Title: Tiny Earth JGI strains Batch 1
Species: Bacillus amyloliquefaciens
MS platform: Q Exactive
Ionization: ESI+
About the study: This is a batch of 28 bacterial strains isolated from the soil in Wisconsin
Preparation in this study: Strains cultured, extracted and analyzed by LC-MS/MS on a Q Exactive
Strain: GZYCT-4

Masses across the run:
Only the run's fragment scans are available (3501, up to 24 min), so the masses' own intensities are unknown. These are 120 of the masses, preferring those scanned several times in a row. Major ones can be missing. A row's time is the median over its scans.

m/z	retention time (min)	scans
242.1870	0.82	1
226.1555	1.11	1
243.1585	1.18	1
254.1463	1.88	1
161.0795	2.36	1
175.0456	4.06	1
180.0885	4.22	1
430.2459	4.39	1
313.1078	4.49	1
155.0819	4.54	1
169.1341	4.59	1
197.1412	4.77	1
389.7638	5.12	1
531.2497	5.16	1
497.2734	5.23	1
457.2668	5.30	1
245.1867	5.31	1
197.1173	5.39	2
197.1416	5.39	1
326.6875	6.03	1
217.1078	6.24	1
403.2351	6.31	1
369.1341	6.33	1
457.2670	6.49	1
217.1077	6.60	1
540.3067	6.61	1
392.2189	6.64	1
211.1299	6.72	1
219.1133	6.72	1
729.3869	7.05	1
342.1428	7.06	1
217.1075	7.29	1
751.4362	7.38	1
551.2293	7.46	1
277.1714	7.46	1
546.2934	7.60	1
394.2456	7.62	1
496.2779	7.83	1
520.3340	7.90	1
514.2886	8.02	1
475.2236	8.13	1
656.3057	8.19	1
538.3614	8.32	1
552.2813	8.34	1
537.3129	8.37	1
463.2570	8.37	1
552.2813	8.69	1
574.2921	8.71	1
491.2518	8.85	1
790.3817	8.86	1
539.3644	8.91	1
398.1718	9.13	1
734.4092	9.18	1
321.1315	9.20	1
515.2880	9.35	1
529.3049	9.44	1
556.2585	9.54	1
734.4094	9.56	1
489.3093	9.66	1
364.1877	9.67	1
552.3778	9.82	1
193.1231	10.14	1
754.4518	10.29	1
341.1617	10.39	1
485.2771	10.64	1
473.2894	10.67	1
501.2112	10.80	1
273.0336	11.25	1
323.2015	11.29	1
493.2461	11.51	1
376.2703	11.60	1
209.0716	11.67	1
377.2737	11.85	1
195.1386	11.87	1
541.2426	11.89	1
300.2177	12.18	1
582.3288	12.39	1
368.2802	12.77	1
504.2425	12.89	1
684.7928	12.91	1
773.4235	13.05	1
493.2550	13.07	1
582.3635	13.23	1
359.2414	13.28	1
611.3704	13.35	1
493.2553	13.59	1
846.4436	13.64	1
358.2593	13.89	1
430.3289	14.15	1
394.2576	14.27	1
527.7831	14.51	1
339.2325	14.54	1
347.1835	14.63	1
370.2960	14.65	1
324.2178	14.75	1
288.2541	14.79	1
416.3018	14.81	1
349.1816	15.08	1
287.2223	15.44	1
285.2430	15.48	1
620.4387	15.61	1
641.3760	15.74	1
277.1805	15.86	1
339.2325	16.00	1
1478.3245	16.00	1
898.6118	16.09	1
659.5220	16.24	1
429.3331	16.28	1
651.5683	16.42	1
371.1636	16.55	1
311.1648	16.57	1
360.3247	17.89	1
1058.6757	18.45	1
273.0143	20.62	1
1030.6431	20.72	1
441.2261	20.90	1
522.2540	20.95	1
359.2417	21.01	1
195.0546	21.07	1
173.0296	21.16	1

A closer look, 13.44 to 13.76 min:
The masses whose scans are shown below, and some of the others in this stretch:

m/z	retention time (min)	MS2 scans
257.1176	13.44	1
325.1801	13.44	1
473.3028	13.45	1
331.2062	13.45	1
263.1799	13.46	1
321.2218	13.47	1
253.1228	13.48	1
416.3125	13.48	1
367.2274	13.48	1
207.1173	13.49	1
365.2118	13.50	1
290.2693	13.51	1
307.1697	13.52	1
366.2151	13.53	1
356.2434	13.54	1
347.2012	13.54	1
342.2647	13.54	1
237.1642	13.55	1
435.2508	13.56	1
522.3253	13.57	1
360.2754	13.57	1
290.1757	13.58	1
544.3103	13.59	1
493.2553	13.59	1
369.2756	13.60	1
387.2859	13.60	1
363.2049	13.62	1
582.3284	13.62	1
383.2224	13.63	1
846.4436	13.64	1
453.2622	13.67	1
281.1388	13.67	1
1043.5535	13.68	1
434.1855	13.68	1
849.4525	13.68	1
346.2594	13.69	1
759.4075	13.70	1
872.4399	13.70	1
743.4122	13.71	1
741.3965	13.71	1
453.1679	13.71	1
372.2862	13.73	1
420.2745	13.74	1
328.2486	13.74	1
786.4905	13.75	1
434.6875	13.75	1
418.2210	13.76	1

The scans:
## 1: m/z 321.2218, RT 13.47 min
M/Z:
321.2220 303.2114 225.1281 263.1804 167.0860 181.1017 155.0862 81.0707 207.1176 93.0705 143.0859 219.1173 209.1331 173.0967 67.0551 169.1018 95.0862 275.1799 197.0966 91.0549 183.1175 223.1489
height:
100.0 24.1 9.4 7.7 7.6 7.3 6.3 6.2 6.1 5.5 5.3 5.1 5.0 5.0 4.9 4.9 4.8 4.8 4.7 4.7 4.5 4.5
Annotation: Tentative composition C23H29O+. Another ion of the same compound would help confirm this. (p = 0.83).
Peak formulas, by exact mass:
321.2220 = C23H29O+ precursor
303.2114 = C23H27+ (H2O lost)
275.1799 = C21H23+ (C2H6O lost)
263.1804 = C20H23+ (C3H6O lost)
225.1281 = C16H17O+ (C7H12 lost)
223.1489 = C17H19+ (C6H10O lost)
219.1173 = C17H15+ (C6H14O lost)
209.1331 = C16H17+ (C7H12O lost)
207.1176 = C16H15+ (C7H14O lost)
197.0966 = C14H13O+ (C9H16 lost)
183.1175 = C14H15+ (C9H14O lost)
181.1017 = C14H13+ (C9H16O lost)
173.0967 = C12H13O+ (C11H16 lost)
169.1018 = C13H13+ (C10H16O lost)
167.0860 = C13H11+ (C10H18O lost)
155.0862 = C12H11+ (C11H18O lost)
143.0859 = C11H11+ (C12H18O lost)
95.0862 = C7H11+
93.0705 = C7H9+
91.0549 = C7H7+
81.0707 = C6H9+
67.0551 = C5H7+

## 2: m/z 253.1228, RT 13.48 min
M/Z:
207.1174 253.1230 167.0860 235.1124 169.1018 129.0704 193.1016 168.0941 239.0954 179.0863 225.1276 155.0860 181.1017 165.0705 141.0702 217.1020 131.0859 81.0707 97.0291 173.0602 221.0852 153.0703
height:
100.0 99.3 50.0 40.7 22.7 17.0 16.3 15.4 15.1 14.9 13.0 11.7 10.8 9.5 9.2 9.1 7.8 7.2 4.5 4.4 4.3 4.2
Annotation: Composition C17H17O2+; not identified further. (p = 0.99).
Peak formulas, by exact mass:
253.1230 = C17H17O2+ precursor
235.1124 = C17H15O+ (H2O lost)
225.1276 = C16H17O+ (CO lost)
217.1020 = C17H13+ (2 H2O lost)
207.1174 = C16H15+ (CH2O2 lost)
193.1016 = C15H13+ (C2H4O2 lost)
181.1017 = C14H13+ (C3H4O2 lost)
179.0863 = C14H11+ (C3H6O2 lost)
173.0602 = C11H9O2+ (C6H8 lost)
169.1018 = C13H13+ (C4H4O2 lost)
168.0941 = C13H12+•
167.0860 = C13H11+ (C4H6O2 lost)
165.0705 = C13H9+ (C4H8O2 lost)
155.0860 = C12H11+ (C5H6O2 lost)
153.0703 = C12H9+ (C5H8O2 lost)
141.0702 = C11H9+ (C6H8O2 lost)
131.0859 = C10H11+ (C7H6O2 lost)
129.0704 = C10H9+ (C7H8O2 lost)
97.0291 = C5H5O2+ (C12H12 lost)
81.0707 = C6H9+ (C11H8O2 lost)

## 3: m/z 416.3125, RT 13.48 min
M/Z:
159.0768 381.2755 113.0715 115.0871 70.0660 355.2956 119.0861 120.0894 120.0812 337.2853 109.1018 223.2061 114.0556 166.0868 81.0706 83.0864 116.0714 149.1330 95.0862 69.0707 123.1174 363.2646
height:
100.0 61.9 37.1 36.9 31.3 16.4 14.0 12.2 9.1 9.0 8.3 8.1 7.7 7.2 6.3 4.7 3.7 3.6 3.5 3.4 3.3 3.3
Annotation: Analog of 3-hydroxyhexadecanoyl citrulline (CCCCCCCCCCCCCC(O)CC(=O)NC(CCCNC(N)=O)C(=O)O); mass difference -14.0157, -CH2. 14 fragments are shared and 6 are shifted. Formula C21H41N3O5, [M+H]+. Treat the relationship as a lead only.
Peak formulas, by exact mass:
381.2755 = C21H37N2O4+ (H2O + NH3 lost)
337.2853 = C20H37N2O2+ (CH5NO3 lost)
223.2061 = C15H27O+ (C6H15N3O4 lost)
159.0768 = C6H11N2O3+
149.1330 = C11H17+
123.1174 = C9H15+
116.0714 = C5H10NO2+
115.0871 = C5H11N2O+
114.0556 = C5H8NO2+
113.0715 = C5H9N2O+
109.1018 = C8H13+
95.0862 = C7H11+
83.0864 = C6H11+
81.0706 = C6H9+
70.0660 = C4H8N+
69.0707 = C5H9+

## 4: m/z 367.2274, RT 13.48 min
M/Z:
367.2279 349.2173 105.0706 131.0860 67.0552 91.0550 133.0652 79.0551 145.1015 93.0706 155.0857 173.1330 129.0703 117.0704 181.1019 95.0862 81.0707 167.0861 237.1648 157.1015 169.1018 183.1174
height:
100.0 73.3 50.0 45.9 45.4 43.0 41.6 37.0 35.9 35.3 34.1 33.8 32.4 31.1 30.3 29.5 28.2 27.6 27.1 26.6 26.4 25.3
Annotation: Composition C24H31O3+; not identified further. (p = 1.00).
Peak formulas, by exact mass:
367.2279 = C24H31O3+ precursor
349.2173 = C24H29O2+ (H2O lost)
237.1648 = C18H21+ (C6H10O3 lost)
183.1174 = C14H15+ (C10H16O3 lost)
181.1019 = C14H13+ (C10H18O3 lost)
173.1330 = C13H17+ (C11H14O3 lost)
169.1018 = C13H13+ (C11H18O3 lost)
167.0861 = C13H11+
157.1015 = C12H13+
155.0857 = C12H11+
145.1015 = C11H13+
133.0652 = C9H9O+
131.0860 = C10H11+
129.0703 = C10H9+
117.0704 = C9H9+
105.0706 = C8H9+
95.0862 = C7H11+
93.0706 = C7H9+
91.0550 = C7H7+
81.0707 = C6H9+
79.0551 = C6H7+
67.0552 = C5H7+

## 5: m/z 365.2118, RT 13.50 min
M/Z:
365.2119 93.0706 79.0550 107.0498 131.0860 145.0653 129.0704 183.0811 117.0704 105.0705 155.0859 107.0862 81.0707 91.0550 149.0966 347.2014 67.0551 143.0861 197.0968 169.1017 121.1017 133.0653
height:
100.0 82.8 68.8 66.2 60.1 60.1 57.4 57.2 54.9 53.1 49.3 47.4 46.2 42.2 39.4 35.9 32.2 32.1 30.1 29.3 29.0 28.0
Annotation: Composition C24H29O3+; not identified further. (p = 1.00).
Peak formulas, by exact mass:
365.2119 = C24H29O3+ precursor
347.2014 = C24H27O2+ (H2O lost)
197.0968 = C14H13O+ (C10H16O2 lost)
183.0811 = C13H11O+ (C11H18O2 lost)
169.1017 = C13H13+ (C11H16O3 lost)
155.0859 = C12H11+
149.0966 = C10H13O+
145.0653 = C10H9O+
143.0861 = C11H11+
133.0653 = C9H9O+
131.0860 = C10H11+
129.0704 = C10H9+
121.1017 = C9H13+
117.0704 = C9H9+
107.0862 = C8H11+
107.0498 = C7H7O+
105.0705 = C8H9+
93.0706 = C7H9+
91.0550 = C7H7+
81.0707 = C6H9+
79.0550 = C6H7+
67.0551 = C5H7+

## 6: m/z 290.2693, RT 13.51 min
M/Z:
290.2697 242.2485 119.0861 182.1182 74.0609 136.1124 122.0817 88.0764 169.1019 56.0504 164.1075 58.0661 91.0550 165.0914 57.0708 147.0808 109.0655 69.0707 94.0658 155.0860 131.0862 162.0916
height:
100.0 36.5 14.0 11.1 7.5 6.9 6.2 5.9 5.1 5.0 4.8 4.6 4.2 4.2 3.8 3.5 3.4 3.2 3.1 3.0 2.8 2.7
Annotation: Tentative composition C16H36NO3+. A better scan would help confirm this. (p = 0.84).
Ranked candidates for C16H32O3 [M+NH4]+:
16-hydroxypalmitic acid, O=C(O)CCCCCCCCCCCCCCCO 0.08
hydroxyhexadecanoate, CCCCCCCCCCCCCCC(O)C(=O)O 0.03
none of these 0.89
Peak formulas, by exact mass:
290.2697 = C16H36NO3+ precursor
242.2485 = C15H32NO+ (CH4O2 lost)
136.1124 = C9H14N+
122.0817 = C4H12NO3+ (C12H24 lost)
119.0861 = C9H11+
109.0655 = C7H9O+
94.0658 = C6H8N+
91.0550 = C7H7+
88.0764 = C4H10NO+
74.0609 = C3H8NO+
69.0707 = C5H9+
58.0661 = C3H8N+
57.0708 = C4H9+
56.0504 = C3H6N+

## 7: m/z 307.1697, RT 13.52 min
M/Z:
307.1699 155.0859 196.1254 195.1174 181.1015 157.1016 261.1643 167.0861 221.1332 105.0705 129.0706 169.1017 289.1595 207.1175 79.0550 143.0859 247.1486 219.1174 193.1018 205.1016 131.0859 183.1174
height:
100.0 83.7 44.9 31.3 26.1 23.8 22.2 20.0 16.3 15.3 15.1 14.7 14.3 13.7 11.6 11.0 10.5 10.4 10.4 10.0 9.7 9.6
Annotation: Composition C21H23O2+; not identified further. (p = 1.00).
Peak formulas, by exact mass:
307.1699 = C21H23O2+ precursor
289.1595 = C21H21O+ (H2O lost)
261.1643 = C20H21+ (CH2O2 lost)
247.1486 = C19H19+ (C2H4O2 lost)
221.1332 = C17H17+ (C4H6O2 lost)
219.1174 = C17H15+ (C4H8O2 lost)
207.1175 = C16H15+ (C5H8O2 lost)
205.1016 = C16H13+ (C5H10O2 lost)
196.1254 = C15H16+•
195.1174 = C15H15+ (C6H8O2 lost)
193.1018 = C15H13+ (C6H10O2 lost)
183.1174 = C14H15+ (C7H8O2 lost)
181.1015 = C14H13+ (C7H10O2 lost)
169.1017 = C13H13+ (C8H10O2 lost)
167.0861 = C13H11+ (C8H12O2 lost)
157.1016 = C12H13+ (C9H10O2 lost)
155.0859 = C12H11+ (C9H12O2 lost)
143.0859 = C11H11+ (C10H12O2 lost)
131.0859 = C10H11+ (C11H12O2 lost)
129.0706 = C10H9+ (C11H14O2 lost)
105.0705 = C8H9+
79.0550 = C6H7+

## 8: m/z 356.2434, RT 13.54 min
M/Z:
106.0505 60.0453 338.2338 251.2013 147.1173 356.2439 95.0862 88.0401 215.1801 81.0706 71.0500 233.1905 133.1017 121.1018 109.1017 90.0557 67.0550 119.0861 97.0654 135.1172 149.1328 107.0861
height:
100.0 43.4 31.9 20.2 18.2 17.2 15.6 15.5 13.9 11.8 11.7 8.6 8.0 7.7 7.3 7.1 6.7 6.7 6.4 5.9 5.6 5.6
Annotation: Likely formula C19H33NO5 ([M+H]+, ion C19H34NO5+). (p = 0.90).
Peak formulas, by exact mass:
356.2439 = C19H34NO5+ precursor
338.2338 = C19H32NO4+ (H2O lost)
251.2013 = C16H27O2+ (C3H7NO3 lost)
233.1905 = C16H25O+ (C3H9NO4 lost)
215.1801 = C16H23+
149.1328 = C11H17+
147.1173 = C11H15+
135.1172 = C10H15+
133.1017 = C10H13+
121.1018 = C9H13+
119.0861 = C9H11+
109.1017 = C8H13+
107.0861 = C8H11+
106.0505 = C3H8NO3+
97.0654 = C6H9O+
95.0862 = C7H11+
90.0557 = C3H8NO2+
88.0401 = C3H6NO2+
81.0706 = C6H9+
71.0500 = C4H7O+
67.0550 = C5H7+
60.0453 = C2H6NO+

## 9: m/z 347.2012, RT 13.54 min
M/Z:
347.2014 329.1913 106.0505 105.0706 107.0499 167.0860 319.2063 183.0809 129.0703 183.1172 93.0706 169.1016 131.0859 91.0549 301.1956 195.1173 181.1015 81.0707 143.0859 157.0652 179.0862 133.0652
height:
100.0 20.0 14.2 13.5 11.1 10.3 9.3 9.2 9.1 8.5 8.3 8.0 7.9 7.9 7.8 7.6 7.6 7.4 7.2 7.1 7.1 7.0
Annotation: Tentative composition C24H27O2+. (p = 0.78).
Peak formulas, by exact mass:
347.2014 = C24H27O2+ precursor
329.1913 = C24H25O+ (H2O lost)
319.2063 = C23H27O+ (CO lost)
301.1956 = C23H25+ (CH2O2 lost)
195.1173 = C15H15+ (C9H12O2 lost)
183.1172 = C14H15+ (C10H12O2 lost)
183.0809 = C13H11O+ (C11H16O lost)
181.1015 = C14H13+ (C10H14O2 lost)
179.0862 = C14H11+ (C10H16O2 lost)
169.1016 = C13H13+ (C11H14O2 lost)
167.0860 = C13H11+ (C11H16O2 lost)
157.0652 = C11H9O+ (C13H18O lost)
143.0859 = C11H11+
133.0652 = C9H9O+
131.0859 = C10H11+
129.0703 = C10H9+
107.0499 = C7H7O+
105.0706 = C8H9+
93.0706 = C7H9+
91.0549 = C7H7+
81.0707 = C6H9+

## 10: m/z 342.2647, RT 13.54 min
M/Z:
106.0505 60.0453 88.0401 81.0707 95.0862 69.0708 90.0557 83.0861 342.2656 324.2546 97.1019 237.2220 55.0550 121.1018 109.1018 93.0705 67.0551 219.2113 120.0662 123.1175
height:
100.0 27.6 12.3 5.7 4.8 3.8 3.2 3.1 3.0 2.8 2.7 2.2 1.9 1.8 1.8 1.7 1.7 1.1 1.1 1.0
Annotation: Composition C19H36NO4+; not identified further. (p = 1.00). Class: Carboxylic acids and derivatives.
Peak formulas, by exact mass:
342.2656 = C19H36NO4+ precursor
106.0505 = C3H8NO3+
95.0862 = C7H11+
88.0401 = C3H6NO2+
81.0707 = C6H9+
60.0453 = C2H6NO+

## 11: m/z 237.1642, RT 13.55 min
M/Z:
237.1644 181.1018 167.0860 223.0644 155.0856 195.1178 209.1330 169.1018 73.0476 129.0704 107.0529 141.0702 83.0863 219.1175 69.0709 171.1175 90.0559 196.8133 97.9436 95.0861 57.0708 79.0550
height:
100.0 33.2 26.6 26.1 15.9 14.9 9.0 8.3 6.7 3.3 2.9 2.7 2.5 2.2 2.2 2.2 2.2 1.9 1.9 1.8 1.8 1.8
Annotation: Composition C18H21+; not identified further. (p = 0.96).
Peak formulas, by exact mass:
237.1644 = C18H21+ precursor
209.1330 = C16H17+ (C2H4 lost)
195.1178 = C15H15+ (C3H6 lost)
181.1018 = C14H13+ (C4H8 lost)
171.1175 = C13H15+ (C5H6 lost)
169.1018 = C13H13+ (C5H8 lost)
167.0860 = C13H11+ (C5H10 lost)
155.0856 = C12H11+ (C6H10 lost)
141.0702 = C11H9+ (C7H12 lost)
129.0704 = C10H9+ (C8H12 lost)
95.0861 = C7H11+ (C11H10 lost)
83.0863 = C6H11+ (C12H10 lost)
79.0550 = C6H7+ (C12H14 lost)
69.0709 = C5H9+ (C13H12 lost)
57.0708 = C4H9+ (C14H12 lost)

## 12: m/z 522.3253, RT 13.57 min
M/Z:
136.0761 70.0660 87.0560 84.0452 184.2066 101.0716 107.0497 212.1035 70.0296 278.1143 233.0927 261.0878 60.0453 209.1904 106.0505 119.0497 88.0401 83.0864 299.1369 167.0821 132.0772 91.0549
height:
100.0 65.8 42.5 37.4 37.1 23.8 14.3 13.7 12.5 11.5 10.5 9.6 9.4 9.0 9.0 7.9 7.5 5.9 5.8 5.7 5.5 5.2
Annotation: By mass alone: 167.0821 C8H11N2O2+, 136.0761 C8H10NO+, 107.0497 C7H7O+, 106.0505 C3H8NO3+, 101.0716 C4H9N2O+, 91.0549 C7H7+, 88.0401 C3H6NO2+, 87.0560 C3H7N2O+, 84.0452 C4H6NO+. No confident formula. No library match.

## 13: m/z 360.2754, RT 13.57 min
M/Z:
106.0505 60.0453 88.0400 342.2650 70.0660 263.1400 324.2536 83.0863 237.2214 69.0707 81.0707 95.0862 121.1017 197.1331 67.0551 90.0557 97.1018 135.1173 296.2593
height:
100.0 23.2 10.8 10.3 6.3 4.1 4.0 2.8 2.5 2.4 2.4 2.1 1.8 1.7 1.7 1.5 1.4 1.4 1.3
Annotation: Likely formula C19H37NO5 ([M+H]+, ion C19H38NO5+). (p = 0.96). Class: Carboxylic acids and derivatives.
Peak formulas, by exact mass:
342.2650 = C19H36NO4+ (H2O lost)
106.0505 = C3H8NO3+
88.0400 = C3H6NO2+
70.0660 = C4H8N+
60.0453 = C2H6NO+

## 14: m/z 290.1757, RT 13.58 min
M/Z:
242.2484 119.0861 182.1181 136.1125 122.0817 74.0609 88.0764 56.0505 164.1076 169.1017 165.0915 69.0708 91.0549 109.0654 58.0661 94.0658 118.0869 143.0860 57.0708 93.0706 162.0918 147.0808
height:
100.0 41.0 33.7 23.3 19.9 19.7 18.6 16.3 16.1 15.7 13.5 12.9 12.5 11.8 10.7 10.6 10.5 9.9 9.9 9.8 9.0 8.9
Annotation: Composition C17H24NO3+; not identified further. (p = 0.99).
Peak formulas, by exact mass:
182.1181 = C10H16NO2+ (C7H8O lost)
169.1017 = C13H13+ (C4H11NO3 lost)
165.0915 = C10H13O2+ (C7H11NO lost)
164.1076 = C10H14NO+ (C7H10O2 lost)
162.0918 = C10H12NO+ (C7H12O2 lost)
147.0808 = C10H11O+ (C7H13NO2 lost)
143.0860 = C11H11+ (C6H13NO3 lost)
136.1125 = C9H14N+ (C8H10O3 lost)
122.0817 = C4H12NO3+ (C13H12 lost)
119.0861 = C9H11+ (C8H13NO3 lost)
118.0869 = C5H12NO2+ (C12H12O lost)
109.0654 = C7H9O+ (C10H15NO2 lost)
94.0658 = C6H8N+ (C11H16O3 lost)
93.0706 = C7H9+ (C10H15NO3 lost)
91.0549 = C7H7+ (C10H17NO3 lost)
88.0764 = C4H10NO+
74.0609 = C3H8NO+
69.0708 = C5H9+
58.0661 = C3H8N+
57.0708 = C4H9+
56.0505 = C3H6N+

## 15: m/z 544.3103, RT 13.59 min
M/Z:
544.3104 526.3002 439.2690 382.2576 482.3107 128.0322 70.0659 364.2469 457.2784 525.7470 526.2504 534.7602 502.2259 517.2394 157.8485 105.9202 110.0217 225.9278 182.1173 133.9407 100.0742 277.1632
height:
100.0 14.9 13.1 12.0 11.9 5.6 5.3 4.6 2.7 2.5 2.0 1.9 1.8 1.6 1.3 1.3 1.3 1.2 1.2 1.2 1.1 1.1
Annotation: Likely formula C25H47NO10 ([M+Na]+, ion C25H47NNaO10+). (p = 0.96). Class: Fatty Acyls.
Ranked candidates for C25H47NO10 [M+Na]+:
O=C(CCCCCCCCCCCCCCCOC1OC(CO)C(O)C(O)C1O)NC(CO)C(=O)O (in silico) 0.11
none of these 0.89
Peak formulas, by exact mass:
544.3104 = C25H47NNaO10+ precursor
526.3002 = C25H45NNaO9+ (H2O lost)
482.3107 = C24H45NNaO7+ (CH2O3 lost)
457.2784 = C22H42NaO8+ (C3H5NO2 lost)
439.2690 = C22H40NaO7+ (C3H7NO3 lost)
382.2576 = C19H37NNaO5+ (C6H10O5 lost)
364.2469 = C19H35NNaO4+ (C6H12O6 lost)
128.0322 = C3H7NNaO3+
110.0217 = C3H5NNaO2+
70.0659 = C4H8N+

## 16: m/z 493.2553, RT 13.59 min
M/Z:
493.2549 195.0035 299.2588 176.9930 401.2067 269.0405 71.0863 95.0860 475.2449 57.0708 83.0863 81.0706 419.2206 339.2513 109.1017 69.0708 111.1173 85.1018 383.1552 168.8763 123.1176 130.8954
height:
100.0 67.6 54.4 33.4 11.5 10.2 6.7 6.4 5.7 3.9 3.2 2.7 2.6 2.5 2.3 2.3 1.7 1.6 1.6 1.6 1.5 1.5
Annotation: [M+Na]+ of LPG 15:0, C21H43O9P. (p = 0.93).
Peak formulas, by exact mass:
493.2549 = C21H43NaO9P+ precursor
475.2449 = C21H41NaO8P+ (H2O lost)
299.2588 = C18H35O3+ (C3H8NaO6P lost)
269.0405 = C6H15NaO8P+
195.0035 = C3H9NaO6P+
176.9930 = C3H7NaO5P+
95.0860 = C7H11+
83.0863 = C6H11+
71.0863 = C5H11+
57.0708 = C4H9+

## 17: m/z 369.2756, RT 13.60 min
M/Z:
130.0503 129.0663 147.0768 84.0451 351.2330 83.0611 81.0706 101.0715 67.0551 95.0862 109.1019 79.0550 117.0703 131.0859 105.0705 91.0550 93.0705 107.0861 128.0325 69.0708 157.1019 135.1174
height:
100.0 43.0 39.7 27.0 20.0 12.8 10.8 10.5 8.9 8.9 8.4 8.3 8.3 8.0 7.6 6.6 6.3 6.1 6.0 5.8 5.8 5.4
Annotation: Composition C20H37N2O4+; not identified further. (p = 0.97). Class: Carboxylic acids and derivatives.
Peak formulas, by exact mass:
157.1019 = C12H13+
147.0768 = C5H11N2O3+
135.1174 = C10H15+
131.0859 = C10H11+
130.0503 = C5H8NO3+
129.0663 = C5H9N2O2+
117.0703 = C9H9+
109.1019 = C8H13+
107.0861 = C8H11+
105.0705 = C8H9+
101.0715 = C4H9N2O+
95.0862 = C7H11+
93.0705 = C7H9+
91.0550 = C7H7+
84.0451 = C4H6NO+
83.0611 = C4H7N2+
81.0706 = C6H9+
79.0550 = C6H7+
69.0708 = C5H9+
67.0551 = C5H7+

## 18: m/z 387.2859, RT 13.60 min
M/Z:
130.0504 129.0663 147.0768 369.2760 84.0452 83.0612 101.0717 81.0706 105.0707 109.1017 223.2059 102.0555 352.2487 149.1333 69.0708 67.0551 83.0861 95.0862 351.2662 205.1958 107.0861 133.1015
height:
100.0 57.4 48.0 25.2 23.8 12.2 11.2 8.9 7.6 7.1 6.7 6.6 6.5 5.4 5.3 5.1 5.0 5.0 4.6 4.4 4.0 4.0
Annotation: Likely formula C20H38N2O5 ([M+H]+, ion C20H39N2O5+). (p = 0.96). Class: Carboxylic acids and derivatives.
Peak formulas, by exact mass:
369.2760 = C20H37N2O4+ (H2O lost)
352.2487 = C20H34NO4+ (H2O + NH3 lost)
351.2662 = C20H35N2O3+ (2 H2O lost)
223.2059 = C15H27O+ (C5H12N2O4 lost)
205.1958 = C15H25+ (C5H14N2O5 lost)
149.1333 = C11H17+
147.0768 = C5H11N2O3+
130.0504 = C5H8NO3+
129.0663 = C5H9N2O2+
109.1017 = C8H13+
107.0861 = C8H11+
105.0707 = C8H9+
102.0555 = C4H8NO2+
101.0717 = C4H9N2O+
95.0862 = C7H11+
84.0452 = C4H6NO+
83.0861 = C6H11+
83.0612 = C4H7N2+
81.0706 = C6H9+
69.0708 = C5H9+
67.0551 = C5H7+

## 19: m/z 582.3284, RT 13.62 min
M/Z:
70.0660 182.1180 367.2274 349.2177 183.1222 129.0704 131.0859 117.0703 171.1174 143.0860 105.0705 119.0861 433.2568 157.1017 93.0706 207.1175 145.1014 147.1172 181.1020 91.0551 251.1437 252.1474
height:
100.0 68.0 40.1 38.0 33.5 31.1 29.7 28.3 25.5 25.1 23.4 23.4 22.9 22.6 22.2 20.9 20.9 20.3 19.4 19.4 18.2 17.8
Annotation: By mass alone: 171.1174 C13H15+, 157.1017 C12H13+, 147.1172 C11H15+, 145.1014 C11H13+, 143.0860 C11H11+, 131.0859 C10H11+, 129.0704 C10H9+, 119.0861 C9H11+, 117.0703 C9H9+, 105.0705 C8H9+, 93.0706 C7H9+. No confident formula. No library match.

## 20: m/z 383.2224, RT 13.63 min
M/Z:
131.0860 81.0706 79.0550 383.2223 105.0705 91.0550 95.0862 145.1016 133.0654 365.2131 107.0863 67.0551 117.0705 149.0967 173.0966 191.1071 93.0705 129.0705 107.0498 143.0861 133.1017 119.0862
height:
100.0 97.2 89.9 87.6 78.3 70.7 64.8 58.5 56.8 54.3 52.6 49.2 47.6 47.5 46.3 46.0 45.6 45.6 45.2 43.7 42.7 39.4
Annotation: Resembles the [M+H]+ spectrum of Bufarenogin (CC12CCC(O)CC1CCC1C2C(=O)C(O)C2(C)C(c3ccc(=O)oc3)CCC12O, m/z 417.2272); the precursor differs by -H2O2. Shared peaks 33, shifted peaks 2. Ion C24H31O4+, neutral C24H30O4. Suggests H2O2 fewer. The link is tentative.
Peak formulas, by exact mass:
383.2223 = C24H31O4+ precursor
365.2131 = C24H29O3+ (H2O lost)
173.0966 = C12H13O+
149.0967 = C10H13O+
145.1016 = C11H13+
143.0861 = C11H11+
133.1017 = C10H13+
133.0654 = C9H9O+
131.0860 = C10H11+
129.0705 = C10H9+
119.0862 = C9H11+
117.0705 = C9H9+
107.0863 = C8H11+
107.0498 = C7H7O+
105.0705 = C8H9+
95.0862 = C7H11+
93.0705 = C7H9+
91.0550 = C7H7+
81.0706 = C6H9+
79.0550 = C6H7+
67.0551 = C5H7+

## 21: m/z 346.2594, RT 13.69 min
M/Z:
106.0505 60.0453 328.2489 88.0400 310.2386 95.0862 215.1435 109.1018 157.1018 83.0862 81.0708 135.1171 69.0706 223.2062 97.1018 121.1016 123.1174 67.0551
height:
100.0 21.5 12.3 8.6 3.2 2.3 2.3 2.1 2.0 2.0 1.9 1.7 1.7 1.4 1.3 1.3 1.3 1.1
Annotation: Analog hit: 3-hydroxyhexadecanoyl serine | CCCCCCCCCCCCCC(O)CC(=O)NC(CO)C(=O)O | [M+H]+ | delta -14.0157 | -CH2. 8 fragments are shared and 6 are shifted. Ion C18H36NO5+, neutral C18H35NO5. Suggests one CH2 fewer (demethylated form or lower homolog).
Peak formulas, by exact mass:
328.2489 = C18H34NO4+ (H2O lost)
310.2386 = C18H32NO3+ (2 H2O lost)
223.2062 = C15H27O+ (C3H9NO4 lost)
135.1171 = C10H15+
123.1174 = C9H15+
121.1016 = C9H13+
109.1018 = C8H13+
106.0505 = C3H8NO3+
97.1018 = C7H13+
95.0862 = C7H11+
88.0400 = C3H6NO2+
83.0862 = C6H11+
81.0708 = C6H9+
69.0706 = C5H9+
67.0551 = C5H7+
60.0453 = C2H6NO+

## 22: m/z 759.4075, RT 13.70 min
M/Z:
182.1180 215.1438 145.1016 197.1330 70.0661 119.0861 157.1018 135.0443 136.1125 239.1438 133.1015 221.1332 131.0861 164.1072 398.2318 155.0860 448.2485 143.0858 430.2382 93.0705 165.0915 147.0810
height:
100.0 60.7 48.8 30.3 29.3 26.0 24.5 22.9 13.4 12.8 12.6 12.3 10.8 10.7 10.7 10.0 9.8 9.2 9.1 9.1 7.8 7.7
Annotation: By mass alone: 164.1072 C10H14NO+, 157.1018 C12H13+, 155.0860 C12H11+, 145.1016 C11H13+, 143.0858 C11H11+, 136.1125 C9H14N+, 133.1015 C10H13+, 131.0861 C10H11+, 119.0861 C9H11+, 93.0705 C7H9+. Candidate ion formulas, none certain: C40H59N2O12+, score 0.10. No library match.

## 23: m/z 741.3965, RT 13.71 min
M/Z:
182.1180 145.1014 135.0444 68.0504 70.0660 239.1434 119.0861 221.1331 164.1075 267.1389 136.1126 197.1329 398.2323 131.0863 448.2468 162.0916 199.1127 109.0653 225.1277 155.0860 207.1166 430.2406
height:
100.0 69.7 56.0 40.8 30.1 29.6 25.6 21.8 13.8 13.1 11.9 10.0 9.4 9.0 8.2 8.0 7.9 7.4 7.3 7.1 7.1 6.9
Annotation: By mass alone: 164.1075 C10H14NO+, 162.0916 C10H12NO+, 155.0860 C12H11+, 145.1014 C11H13+, 136.1126 C9H14N+, 131.0863 C10H11+, 119.0861 C9H11+, 109.0653 C7H9O+. No confident formula. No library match.

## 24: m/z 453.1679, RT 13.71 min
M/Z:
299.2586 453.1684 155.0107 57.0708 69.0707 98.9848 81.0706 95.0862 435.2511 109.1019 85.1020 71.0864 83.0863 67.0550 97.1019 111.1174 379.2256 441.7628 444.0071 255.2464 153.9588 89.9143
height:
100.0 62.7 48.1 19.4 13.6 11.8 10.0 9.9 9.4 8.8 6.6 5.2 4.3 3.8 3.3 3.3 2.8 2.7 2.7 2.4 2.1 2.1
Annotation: By mass alone: 109.1019 C8H13+, 95.0862 C7H11+, 81.0706 C6H9+. No confident formula. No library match.

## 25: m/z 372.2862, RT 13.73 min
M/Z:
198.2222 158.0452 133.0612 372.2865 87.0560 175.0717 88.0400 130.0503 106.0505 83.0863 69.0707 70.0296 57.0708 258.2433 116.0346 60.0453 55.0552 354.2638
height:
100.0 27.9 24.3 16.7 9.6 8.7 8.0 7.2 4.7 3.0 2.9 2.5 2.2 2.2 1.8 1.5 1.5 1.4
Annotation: Candidate ion formulas, none certain: C19H38N3O4+, score 0.68. If right, neutral C19H37N3O4, [M+H]+. Under C19H38N3O4+: fragments: 198.2222 C13H28N+, 175.0717 C6H11N2O4+, 158.0452 C6H8NO4+, 133.0612 C4H9N2O3+, 130.0503 C5H8NO3+, 106.0505 C3H8NO3+, 88.0400 C3H6NO2+, 87.0560 C3H7N2O+. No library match.

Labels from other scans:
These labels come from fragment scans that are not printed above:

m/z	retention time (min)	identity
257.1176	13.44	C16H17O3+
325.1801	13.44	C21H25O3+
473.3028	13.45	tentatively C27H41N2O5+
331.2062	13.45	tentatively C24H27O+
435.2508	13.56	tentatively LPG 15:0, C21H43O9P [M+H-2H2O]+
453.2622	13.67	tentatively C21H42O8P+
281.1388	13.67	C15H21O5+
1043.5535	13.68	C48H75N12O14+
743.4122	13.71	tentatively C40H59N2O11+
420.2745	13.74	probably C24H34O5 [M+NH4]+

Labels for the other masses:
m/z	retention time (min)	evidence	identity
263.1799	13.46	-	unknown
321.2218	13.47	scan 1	tentatively C23H29O+
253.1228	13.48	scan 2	C17H17O2+
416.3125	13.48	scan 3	probably C21H41N3O5 [M+H]+
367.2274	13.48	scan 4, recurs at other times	C24H31O3+ (perhaps background, or a peak's tail)
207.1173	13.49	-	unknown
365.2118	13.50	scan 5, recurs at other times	C24H29O3+ (perhaps background, or a peak's tail)
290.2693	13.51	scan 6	tentatively C16H36NO3+
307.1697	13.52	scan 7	C21H23O2+
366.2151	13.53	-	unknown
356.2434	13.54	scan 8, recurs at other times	probably C19H33NO5 [M+H]+ (perhaps background, or a peak's tail)
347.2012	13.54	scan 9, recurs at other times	tentatively C24H27O2+ (perhaps background, or a peak's tail)
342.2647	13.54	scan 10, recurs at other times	C19H36NO4+ (perhaps background, or a peak's tail)
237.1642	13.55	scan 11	C18H21+
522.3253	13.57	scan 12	unknown
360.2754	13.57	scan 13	probably C19H37NO5 [M+H]+
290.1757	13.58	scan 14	C17H24NO3+
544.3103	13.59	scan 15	probably C25H47NO10 [M+Na]+
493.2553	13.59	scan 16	LPG 15:0, C21H43O9P [M+Na]+
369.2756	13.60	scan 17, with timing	probably [M+H-H2O]+ of the molecule that gives 387.2859 (C20H38N2O5)
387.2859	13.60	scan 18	probably C20H38N2O5 [M+H]+
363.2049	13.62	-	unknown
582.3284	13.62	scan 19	unknown
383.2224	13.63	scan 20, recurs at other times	probably C24H30O4 [M+H]+ (perhaps background, or a peak's tail)
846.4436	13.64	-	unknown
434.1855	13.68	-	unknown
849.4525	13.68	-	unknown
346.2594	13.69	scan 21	probably C18H35NO5 [M+H]+
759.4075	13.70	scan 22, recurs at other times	unknown (perhaps background, or a peak's tail)
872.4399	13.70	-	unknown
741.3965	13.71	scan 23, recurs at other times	unknown (perhaps background, or a peak's tail)
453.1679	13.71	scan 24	unknown
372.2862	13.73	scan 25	unknown
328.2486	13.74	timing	probably [M+H-H2O]+ of the molecule that gives 346.2594 (C18H35NO5)
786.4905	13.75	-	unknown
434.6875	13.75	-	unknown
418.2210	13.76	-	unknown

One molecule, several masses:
- At 13.60 min, 2 masses probably come from one molecule, C20H38N2O5: 387.2859 [M+H]+ and 369.2756 [M+H-H2O]+.
- At 13.69 min, 2 masses probably come from one molecule, C18H35NO5: 346.2594 [M+H]+ and 328.2486 [M+H-H2O]+.